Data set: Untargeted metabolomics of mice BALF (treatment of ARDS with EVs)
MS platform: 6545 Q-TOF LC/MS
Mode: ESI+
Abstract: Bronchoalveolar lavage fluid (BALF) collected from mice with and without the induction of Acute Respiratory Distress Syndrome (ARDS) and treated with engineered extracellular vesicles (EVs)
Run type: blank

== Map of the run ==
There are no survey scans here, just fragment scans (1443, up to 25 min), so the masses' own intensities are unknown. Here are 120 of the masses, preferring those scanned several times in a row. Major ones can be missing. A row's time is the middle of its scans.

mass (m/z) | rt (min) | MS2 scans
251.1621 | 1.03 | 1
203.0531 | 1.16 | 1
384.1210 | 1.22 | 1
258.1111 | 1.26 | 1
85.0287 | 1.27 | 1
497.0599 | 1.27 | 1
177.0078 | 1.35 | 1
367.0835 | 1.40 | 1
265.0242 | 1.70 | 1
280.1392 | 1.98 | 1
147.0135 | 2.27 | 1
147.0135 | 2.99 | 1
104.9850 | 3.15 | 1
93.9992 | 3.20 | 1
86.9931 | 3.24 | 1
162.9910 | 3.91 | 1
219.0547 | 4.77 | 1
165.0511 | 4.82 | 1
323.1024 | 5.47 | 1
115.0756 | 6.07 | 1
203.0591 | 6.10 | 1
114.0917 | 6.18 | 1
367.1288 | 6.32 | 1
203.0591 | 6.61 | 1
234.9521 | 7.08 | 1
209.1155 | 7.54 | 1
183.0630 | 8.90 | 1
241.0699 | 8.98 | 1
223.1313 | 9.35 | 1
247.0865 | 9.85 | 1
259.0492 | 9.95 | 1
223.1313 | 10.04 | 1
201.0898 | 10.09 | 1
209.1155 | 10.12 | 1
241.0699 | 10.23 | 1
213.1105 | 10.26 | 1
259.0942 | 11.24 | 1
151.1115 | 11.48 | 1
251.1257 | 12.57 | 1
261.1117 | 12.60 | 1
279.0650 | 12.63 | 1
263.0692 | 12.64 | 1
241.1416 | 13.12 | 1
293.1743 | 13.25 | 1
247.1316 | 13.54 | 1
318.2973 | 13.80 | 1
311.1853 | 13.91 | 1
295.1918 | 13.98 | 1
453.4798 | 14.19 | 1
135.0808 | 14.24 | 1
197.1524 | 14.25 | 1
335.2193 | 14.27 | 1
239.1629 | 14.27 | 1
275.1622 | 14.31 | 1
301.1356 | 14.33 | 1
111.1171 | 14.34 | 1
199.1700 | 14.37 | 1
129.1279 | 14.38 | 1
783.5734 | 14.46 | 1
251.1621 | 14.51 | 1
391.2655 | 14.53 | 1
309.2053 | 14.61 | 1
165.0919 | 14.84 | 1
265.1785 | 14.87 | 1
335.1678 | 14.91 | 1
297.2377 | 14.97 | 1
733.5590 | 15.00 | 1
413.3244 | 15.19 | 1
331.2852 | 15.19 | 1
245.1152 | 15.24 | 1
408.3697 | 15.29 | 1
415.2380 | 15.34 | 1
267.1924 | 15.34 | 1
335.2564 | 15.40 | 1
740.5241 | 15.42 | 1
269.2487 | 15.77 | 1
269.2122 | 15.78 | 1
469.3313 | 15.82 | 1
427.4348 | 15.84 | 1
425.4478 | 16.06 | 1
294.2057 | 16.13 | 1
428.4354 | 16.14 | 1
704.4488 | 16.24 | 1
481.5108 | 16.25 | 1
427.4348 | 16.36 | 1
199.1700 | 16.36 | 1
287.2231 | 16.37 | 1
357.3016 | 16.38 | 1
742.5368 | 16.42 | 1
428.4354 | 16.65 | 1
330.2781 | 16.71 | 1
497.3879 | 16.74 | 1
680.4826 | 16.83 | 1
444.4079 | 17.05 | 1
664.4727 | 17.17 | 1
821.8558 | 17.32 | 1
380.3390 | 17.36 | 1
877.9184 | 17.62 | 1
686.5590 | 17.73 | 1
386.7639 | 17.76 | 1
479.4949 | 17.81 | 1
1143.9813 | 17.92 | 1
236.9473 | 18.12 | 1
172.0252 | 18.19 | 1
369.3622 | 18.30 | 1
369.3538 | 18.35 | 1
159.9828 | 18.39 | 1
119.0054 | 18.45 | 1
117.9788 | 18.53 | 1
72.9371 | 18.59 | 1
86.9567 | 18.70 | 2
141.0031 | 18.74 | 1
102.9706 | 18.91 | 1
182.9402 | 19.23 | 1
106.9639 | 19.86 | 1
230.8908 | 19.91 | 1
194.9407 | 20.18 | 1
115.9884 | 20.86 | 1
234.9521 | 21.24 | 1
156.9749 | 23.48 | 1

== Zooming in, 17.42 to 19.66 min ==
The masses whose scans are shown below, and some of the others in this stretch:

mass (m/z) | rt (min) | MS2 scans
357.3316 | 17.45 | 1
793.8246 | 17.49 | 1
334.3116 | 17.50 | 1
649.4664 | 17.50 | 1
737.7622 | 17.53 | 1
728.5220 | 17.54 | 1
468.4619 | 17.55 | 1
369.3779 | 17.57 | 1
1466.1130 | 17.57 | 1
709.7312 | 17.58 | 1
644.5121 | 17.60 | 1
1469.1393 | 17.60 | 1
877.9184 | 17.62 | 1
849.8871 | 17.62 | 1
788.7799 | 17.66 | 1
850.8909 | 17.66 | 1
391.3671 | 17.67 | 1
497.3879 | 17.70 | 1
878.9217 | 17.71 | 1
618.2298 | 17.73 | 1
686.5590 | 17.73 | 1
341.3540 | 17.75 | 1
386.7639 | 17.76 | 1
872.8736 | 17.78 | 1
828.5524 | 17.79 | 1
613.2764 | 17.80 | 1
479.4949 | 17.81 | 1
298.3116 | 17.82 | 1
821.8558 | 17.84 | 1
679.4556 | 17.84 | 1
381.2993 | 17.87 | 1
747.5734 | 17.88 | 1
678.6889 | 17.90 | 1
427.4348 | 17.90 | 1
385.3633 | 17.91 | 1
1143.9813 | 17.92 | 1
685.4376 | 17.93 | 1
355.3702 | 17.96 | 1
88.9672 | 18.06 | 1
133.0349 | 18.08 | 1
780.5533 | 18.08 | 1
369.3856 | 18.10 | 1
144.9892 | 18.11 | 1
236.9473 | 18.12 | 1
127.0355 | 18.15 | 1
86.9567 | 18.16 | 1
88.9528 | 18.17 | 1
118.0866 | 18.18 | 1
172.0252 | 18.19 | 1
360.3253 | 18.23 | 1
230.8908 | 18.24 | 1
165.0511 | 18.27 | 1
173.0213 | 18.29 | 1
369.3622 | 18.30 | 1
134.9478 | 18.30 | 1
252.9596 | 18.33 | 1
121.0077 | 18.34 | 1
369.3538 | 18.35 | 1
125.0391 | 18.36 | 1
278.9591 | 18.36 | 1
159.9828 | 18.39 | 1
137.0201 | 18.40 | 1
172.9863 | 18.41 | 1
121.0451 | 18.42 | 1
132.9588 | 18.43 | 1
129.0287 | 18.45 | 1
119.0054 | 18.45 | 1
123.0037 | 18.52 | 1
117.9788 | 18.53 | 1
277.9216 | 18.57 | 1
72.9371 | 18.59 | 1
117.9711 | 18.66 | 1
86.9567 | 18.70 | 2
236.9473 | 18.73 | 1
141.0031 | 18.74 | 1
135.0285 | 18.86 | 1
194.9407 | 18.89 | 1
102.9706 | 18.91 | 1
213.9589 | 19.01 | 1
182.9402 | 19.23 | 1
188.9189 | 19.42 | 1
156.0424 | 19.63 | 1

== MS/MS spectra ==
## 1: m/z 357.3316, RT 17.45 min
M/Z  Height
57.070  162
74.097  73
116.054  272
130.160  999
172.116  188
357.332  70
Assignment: Peaks explained: 172.116 C9H18NS+, 130.160 C8H20N+, 116.054 C5H10NS+, 74.097 C4H12N+, 57.070 C4H9+. Likely formula C21H44N2S ([M+H]+, ion C21H45N2S+). Likely class: Thioureas.
Possible structures for C21H44N2S [M+H]+ (probability):
CCCCCCCCCCCCNC(=S)N(CCCC)CCCC (in silico) (0.22)
not listed (0.78)

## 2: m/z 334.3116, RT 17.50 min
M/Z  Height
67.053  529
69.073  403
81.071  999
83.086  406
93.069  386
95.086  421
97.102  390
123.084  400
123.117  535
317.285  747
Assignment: Ion formula C22H40NO+; adduct and structure open.

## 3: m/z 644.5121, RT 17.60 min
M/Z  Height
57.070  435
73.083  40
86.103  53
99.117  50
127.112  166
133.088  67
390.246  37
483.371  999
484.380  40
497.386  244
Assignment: Fragments: 497.386 C29H53O6+, 483.371 C28H51O6+, 57.070 C4H9+. Likely formula C36H66O8 ([M+NH4]+, ion C36H70NO8+).
Possible structures for C36H66O8 [M+NH4]+ (probability):
2,3,4-tris(2-ethylhexanoyloxy)butyl 2-ethylhexanoate, CCCCC(CC)C(=O)OCC(OC(=O)C(CC)CCCC)C(COC(=O)C(CC)CCCC)OC(=O)C(CC)CCCC (0.19)
CCCCC(CC)C(=O)OCC(COC(=O)C(CC)CCC)(COC(=O)C(CC)CCCC)COC(=O)C(CC)CCCC (in silico) (0.16)
not listed (0.65)

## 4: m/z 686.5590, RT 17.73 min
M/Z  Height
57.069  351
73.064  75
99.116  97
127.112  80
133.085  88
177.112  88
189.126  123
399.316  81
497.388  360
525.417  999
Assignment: Assigned ions: 525.417 C31H57O6+, 497.388 C29H53O6+. Likely formula C39H72O8 ([M+NH4]+, ion C39H76NO8+).
Possible structures for C39H72O8 [M+NH4]+ (probability):
CCCCCCCCCC(=O)OCC(COC(=O)C(CC)CCCC)(COC(=O)C(CC)CCCC)COC(=O)C(CC)CCCC (in silico) (0.13)
not listed (0.87)

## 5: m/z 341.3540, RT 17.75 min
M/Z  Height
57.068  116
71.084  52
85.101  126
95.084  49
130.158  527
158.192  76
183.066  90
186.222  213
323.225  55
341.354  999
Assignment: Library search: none. Formula candidates: C21H45N2O+ 0.26.

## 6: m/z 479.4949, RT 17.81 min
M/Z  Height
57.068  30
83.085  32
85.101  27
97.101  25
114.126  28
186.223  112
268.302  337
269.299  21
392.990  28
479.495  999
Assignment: Fragment formulas: 268.302 C18H38N+, 186.223 C12H28N+, 97.101 C7H13+, 85.101 C6H13+, 83.085 C6H11+. Likely formula C31H62N2O ([M+H]+, ion C31H63N2O+).
Possible structures for C31H62N2O [M+H]+ (probability):
CCCCCCCCC=CCCCCCCCCNC(=O)NCCCCCCCCCCCC (in silico) (0.18)
not listed (0.82)

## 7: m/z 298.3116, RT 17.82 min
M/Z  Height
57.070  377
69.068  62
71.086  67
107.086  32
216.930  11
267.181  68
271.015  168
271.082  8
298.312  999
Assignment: Ion formula C19H40NO+; adduct and structure open.

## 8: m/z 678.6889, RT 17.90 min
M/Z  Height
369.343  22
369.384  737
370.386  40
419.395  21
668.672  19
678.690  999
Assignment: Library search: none. Formula candidates: C43H88N3O2+ 0.12.

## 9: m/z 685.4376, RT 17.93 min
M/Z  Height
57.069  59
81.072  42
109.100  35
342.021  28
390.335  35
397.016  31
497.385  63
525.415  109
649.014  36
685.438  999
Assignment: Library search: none. No confident formula.

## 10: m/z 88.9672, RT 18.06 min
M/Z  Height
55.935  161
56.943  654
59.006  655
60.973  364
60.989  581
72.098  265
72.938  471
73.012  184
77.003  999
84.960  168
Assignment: Reads as inorganic or metal-containing ion. A better scan would help confirm this.

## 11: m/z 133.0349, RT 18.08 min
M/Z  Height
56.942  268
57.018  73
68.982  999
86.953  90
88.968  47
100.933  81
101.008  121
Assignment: Reads as magnesium adduct ion (MgC3H9O4+).

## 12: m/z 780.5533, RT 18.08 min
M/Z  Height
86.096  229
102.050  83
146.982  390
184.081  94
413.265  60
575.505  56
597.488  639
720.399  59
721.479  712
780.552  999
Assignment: A weak lead: PC 34:2, C42H80NO8P, [M+Na]+.

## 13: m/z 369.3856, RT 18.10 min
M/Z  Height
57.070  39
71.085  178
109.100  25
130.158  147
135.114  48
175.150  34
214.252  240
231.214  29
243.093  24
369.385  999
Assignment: Tentative composition C23H49N2O+. A better scan would help confirm this.

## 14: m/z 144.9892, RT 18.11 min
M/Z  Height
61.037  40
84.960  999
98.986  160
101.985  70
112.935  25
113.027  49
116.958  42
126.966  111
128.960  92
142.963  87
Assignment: Reads as inorganic or metal-containing ion.

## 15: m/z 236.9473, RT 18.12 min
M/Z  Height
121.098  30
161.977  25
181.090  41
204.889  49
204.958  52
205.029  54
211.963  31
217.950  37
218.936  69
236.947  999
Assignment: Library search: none. No confident formula. Mass differences fit H2O to 218.936.

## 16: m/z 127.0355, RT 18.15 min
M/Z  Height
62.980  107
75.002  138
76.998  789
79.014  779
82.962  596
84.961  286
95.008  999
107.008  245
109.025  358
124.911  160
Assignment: Reads as magnesium adduct ion (MgC3H7N2O2+).

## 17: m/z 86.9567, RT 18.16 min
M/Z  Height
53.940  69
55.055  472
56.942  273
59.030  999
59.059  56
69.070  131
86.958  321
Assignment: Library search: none. No confident formula.

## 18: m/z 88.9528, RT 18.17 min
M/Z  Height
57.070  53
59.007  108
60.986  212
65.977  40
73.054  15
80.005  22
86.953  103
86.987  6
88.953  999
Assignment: Reads as inorganic or metal-containing ion.

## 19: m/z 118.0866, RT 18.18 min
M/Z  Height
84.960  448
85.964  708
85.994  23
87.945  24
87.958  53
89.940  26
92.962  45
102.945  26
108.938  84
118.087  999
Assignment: Reads as inorganic or metal-containing ion.

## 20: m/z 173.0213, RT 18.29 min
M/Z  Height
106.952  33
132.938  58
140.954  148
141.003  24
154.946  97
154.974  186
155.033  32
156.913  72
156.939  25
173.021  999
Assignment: Reads as inorganic or metal-containing ion. A better scan would help confirm this.

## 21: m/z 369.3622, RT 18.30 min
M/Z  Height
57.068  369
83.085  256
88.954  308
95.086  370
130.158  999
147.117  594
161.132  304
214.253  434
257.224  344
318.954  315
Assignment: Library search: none. No confident formula.

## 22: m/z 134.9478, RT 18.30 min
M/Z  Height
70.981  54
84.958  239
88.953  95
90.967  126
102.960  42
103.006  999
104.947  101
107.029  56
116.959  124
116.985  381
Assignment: Reads as inorganic or metal-containing ion.

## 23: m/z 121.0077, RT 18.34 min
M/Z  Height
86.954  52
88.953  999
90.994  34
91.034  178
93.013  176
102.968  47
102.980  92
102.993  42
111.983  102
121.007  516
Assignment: Reads as inorganic or metal-containing ion. A better scan would help confirm this.

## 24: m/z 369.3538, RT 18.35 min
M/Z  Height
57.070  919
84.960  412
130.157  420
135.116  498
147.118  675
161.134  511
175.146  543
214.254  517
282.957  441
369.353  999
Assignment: Tentative composition C27H45+. Some main peaks are unassigned, so the spectrum may be mixed.

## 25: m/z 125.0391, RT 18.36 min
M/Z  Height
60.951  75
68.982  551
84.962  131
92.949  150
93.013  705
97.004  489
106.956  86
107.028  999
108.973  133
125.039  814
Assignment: Reads as aluminium adduct ion (AlC2H10O4+).

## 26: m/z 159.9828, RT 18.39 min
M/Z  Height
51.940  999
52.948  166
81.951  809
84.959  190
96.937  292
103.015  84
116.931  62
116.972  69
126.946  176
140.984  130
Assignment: Reads as inorganic or metal-containing ion.

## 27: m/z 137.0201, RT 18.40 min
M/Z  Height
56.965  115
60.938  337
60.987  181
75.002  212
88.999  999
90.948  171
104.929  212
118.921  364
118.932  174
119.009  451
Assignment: Reads as inorganic or metal-containing ion.

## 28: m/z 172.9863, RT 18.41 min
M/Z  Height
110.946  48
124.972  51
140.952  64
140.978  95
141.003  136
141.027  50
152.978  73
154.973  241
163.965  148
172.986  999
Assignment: Reads as inorganic or metal-containing ion. A better scan would help confirm this.

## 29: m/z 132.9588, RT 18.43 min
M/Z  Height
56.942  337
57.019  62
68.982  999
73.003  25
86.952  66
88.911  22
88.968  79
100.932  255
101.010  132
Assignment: Reads as inorganic or metal-containing ion.

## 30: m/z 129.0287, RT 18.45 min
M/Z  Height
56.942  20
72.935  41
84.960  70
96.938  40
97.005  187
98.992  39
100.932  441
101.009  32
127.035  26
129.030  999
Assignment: Reads as inorganic or metal-containing ion. A better scan would help confirm this.

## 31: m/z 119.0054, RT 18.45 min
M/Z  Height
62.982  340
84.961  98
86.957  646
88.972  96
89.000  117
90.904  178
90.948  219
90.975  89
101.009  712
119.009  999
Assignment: Reads as inorganic or metal-containing ion.

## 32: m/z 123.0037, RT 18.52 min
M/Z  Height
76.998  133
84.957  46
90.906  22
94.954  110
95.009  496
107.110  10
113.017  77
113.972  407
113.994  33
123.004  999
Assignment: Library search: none. No confident formula. Mass differences fit CO to 95.009, CH2O2 to 76.998.

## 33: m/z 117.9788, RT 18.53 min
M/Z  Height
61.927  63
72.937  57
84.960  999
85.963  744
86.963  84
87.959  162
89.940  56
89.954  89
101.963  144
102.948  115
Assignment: Reads as inorganic or metal-containing ion.

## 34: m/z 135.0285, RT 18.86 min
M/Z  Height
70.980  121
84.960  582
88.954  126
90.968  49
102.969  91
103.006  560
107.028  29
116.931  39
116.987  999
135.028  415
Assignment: Reads as inorganic or metal-containing ion.

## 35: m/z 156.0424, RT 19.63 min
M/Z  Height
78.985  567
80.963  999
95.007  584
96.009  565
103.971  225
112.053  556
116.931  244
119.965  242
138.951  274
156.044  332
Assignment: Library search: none. No confident formula. Mass differences fit CO2 to 112.053.

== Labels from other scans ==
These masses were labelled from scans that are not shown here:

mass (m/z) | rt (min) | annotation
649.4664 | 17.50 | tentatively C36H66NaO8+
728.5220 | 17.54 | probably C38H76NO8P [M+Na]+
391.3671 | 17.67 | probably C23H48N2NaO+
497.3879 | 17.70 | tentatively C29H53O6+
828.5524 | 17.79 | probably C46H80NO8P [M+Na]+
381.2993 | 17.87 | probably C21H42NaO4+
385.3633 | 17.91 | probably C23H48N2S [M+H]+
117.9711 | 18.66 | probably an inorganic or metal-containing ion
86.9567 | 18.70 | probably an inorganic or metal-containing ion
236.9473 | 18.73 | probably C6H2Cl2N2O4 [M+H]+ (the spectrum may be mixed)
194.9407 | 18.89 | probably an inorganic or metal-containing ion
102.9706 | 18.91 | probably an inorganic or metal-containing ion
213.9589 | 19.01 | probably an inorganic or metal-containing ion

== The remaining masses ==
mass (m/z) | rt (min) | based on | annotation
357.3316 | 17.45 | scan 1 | probably C21H44N2S [M+H]+
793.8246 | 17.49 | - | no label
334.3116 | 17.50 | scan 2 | C22H40NO+
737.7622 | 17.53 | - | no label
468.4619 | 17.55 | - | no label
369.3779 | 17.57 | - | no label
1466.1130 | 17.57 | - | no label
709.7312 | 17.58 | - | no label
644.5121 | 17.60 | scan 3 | probably C36H66O8 [M+NH4]+
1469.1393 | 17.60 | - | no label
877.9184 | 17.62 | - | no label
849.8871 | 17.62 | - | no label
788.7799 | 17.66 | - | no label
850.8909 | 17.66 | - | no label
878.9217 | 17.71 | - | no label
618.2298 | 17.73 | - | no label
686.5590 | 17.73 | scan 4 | probably C39H72O8 [M+NH4]+
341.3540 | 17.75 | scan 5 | no label
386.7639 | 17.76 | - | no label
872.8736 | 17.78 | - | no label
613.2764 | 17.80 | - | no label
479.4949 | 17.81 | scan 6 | probably C31H62N2O [M+H]+
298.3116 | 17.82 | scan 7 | C19H40NO+
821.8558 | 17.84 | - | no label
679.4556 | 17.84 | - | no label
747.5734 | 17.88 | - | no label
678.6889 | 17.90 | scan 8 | no label
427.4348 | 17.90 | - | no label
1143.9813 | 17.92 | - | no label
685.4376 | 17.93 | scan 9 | no label
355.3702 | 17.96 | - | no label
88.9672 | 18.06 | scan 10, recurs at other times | probably an inorganic or metal-containing ion (perhaps background, or a peak's tail)
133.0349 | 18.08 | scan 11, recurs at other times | probably a magnesium adduct ion (perhaps background, or a peak's tail)
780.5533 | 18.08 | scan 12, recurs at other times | tentatively PC 34:2, C42H80NO8P [M+Na]+ (perhaps background, or a peak's tail)
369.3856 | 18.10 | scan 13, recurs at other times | tentatively C23H49N2O+ (perhaps background, or a peak's tail)
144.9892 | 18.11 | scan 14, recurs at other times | probably an inorganic or metal-containing ion (perhaps background, or a peak's tail)
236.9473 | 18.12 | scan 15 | no label
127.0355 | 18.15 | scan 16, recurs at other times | probably a magnesium adduct ion (perhaps background, or a peak's tail)
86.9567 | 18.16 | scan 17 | no label
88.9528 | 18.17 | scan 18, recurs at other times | probably an inorganic or metal-containing ion (perhaps background, or a peak's tail)
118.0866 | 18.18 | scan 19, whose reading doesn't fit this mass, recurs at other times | no label (perhaps background, or a peak's tail)
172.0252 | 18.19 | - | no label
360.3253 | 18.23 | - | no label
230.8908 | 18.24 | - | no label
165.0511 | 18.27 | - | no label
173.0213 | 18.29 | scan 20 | probably an inorganic or metal-containing ion
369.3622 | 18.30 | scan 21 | no label
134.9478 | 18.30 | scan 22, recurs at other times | probably an inorganic or metal-containing ion (perhaps background, or a peak's tail)
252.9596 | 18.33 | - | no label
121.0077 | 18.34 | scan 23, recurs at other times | probably an inorganic or metal-containing ion (perhaps background, or a peak's tail)
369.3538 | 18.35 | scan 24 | tentatively C27H45+ (the spectrum may be mixed)
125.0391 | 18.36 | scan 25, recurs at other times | probably an aluminium adduct ion (perhaps background, or a peak's tail)
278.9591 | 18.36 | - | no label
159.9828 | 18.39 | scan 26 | probably an inorganic or metal-containing ion
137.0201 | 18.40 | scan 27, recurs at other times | probably an inorganic or metal-containing ion (perhaps background, or a peak's tail)
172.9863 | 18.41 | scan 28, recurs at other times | probably an inorganic or metal-containing ion (perhaps background, or a peak's tail)
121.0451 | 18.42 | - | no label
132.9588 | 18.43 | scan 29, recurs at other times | probably an inorganic or metal-containing ion (perhaps background, or a peak's tail)
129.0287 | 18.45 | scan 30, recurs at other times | probably an inorganic or metal-containing ion (perhaps background, or a peak's tail)
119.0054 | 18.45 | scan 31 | probably an inorganic or metal-containing ion
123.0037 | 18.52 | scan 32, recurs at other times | no label (perhaps background, or a peak's tail)
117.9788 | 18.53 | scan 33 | probably an inorganic or metal-containing ion
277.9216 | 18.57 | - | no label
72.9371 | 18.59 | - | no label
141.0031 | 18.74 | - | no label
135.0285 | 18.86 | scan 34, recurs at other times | probably an inorganic or metal-containing ion (perhaps background, or a peak's tail)
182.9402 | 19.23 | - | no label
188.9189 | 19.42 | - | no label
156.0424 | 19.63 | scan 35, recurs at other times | no label (perhaps background, or a peak's tail)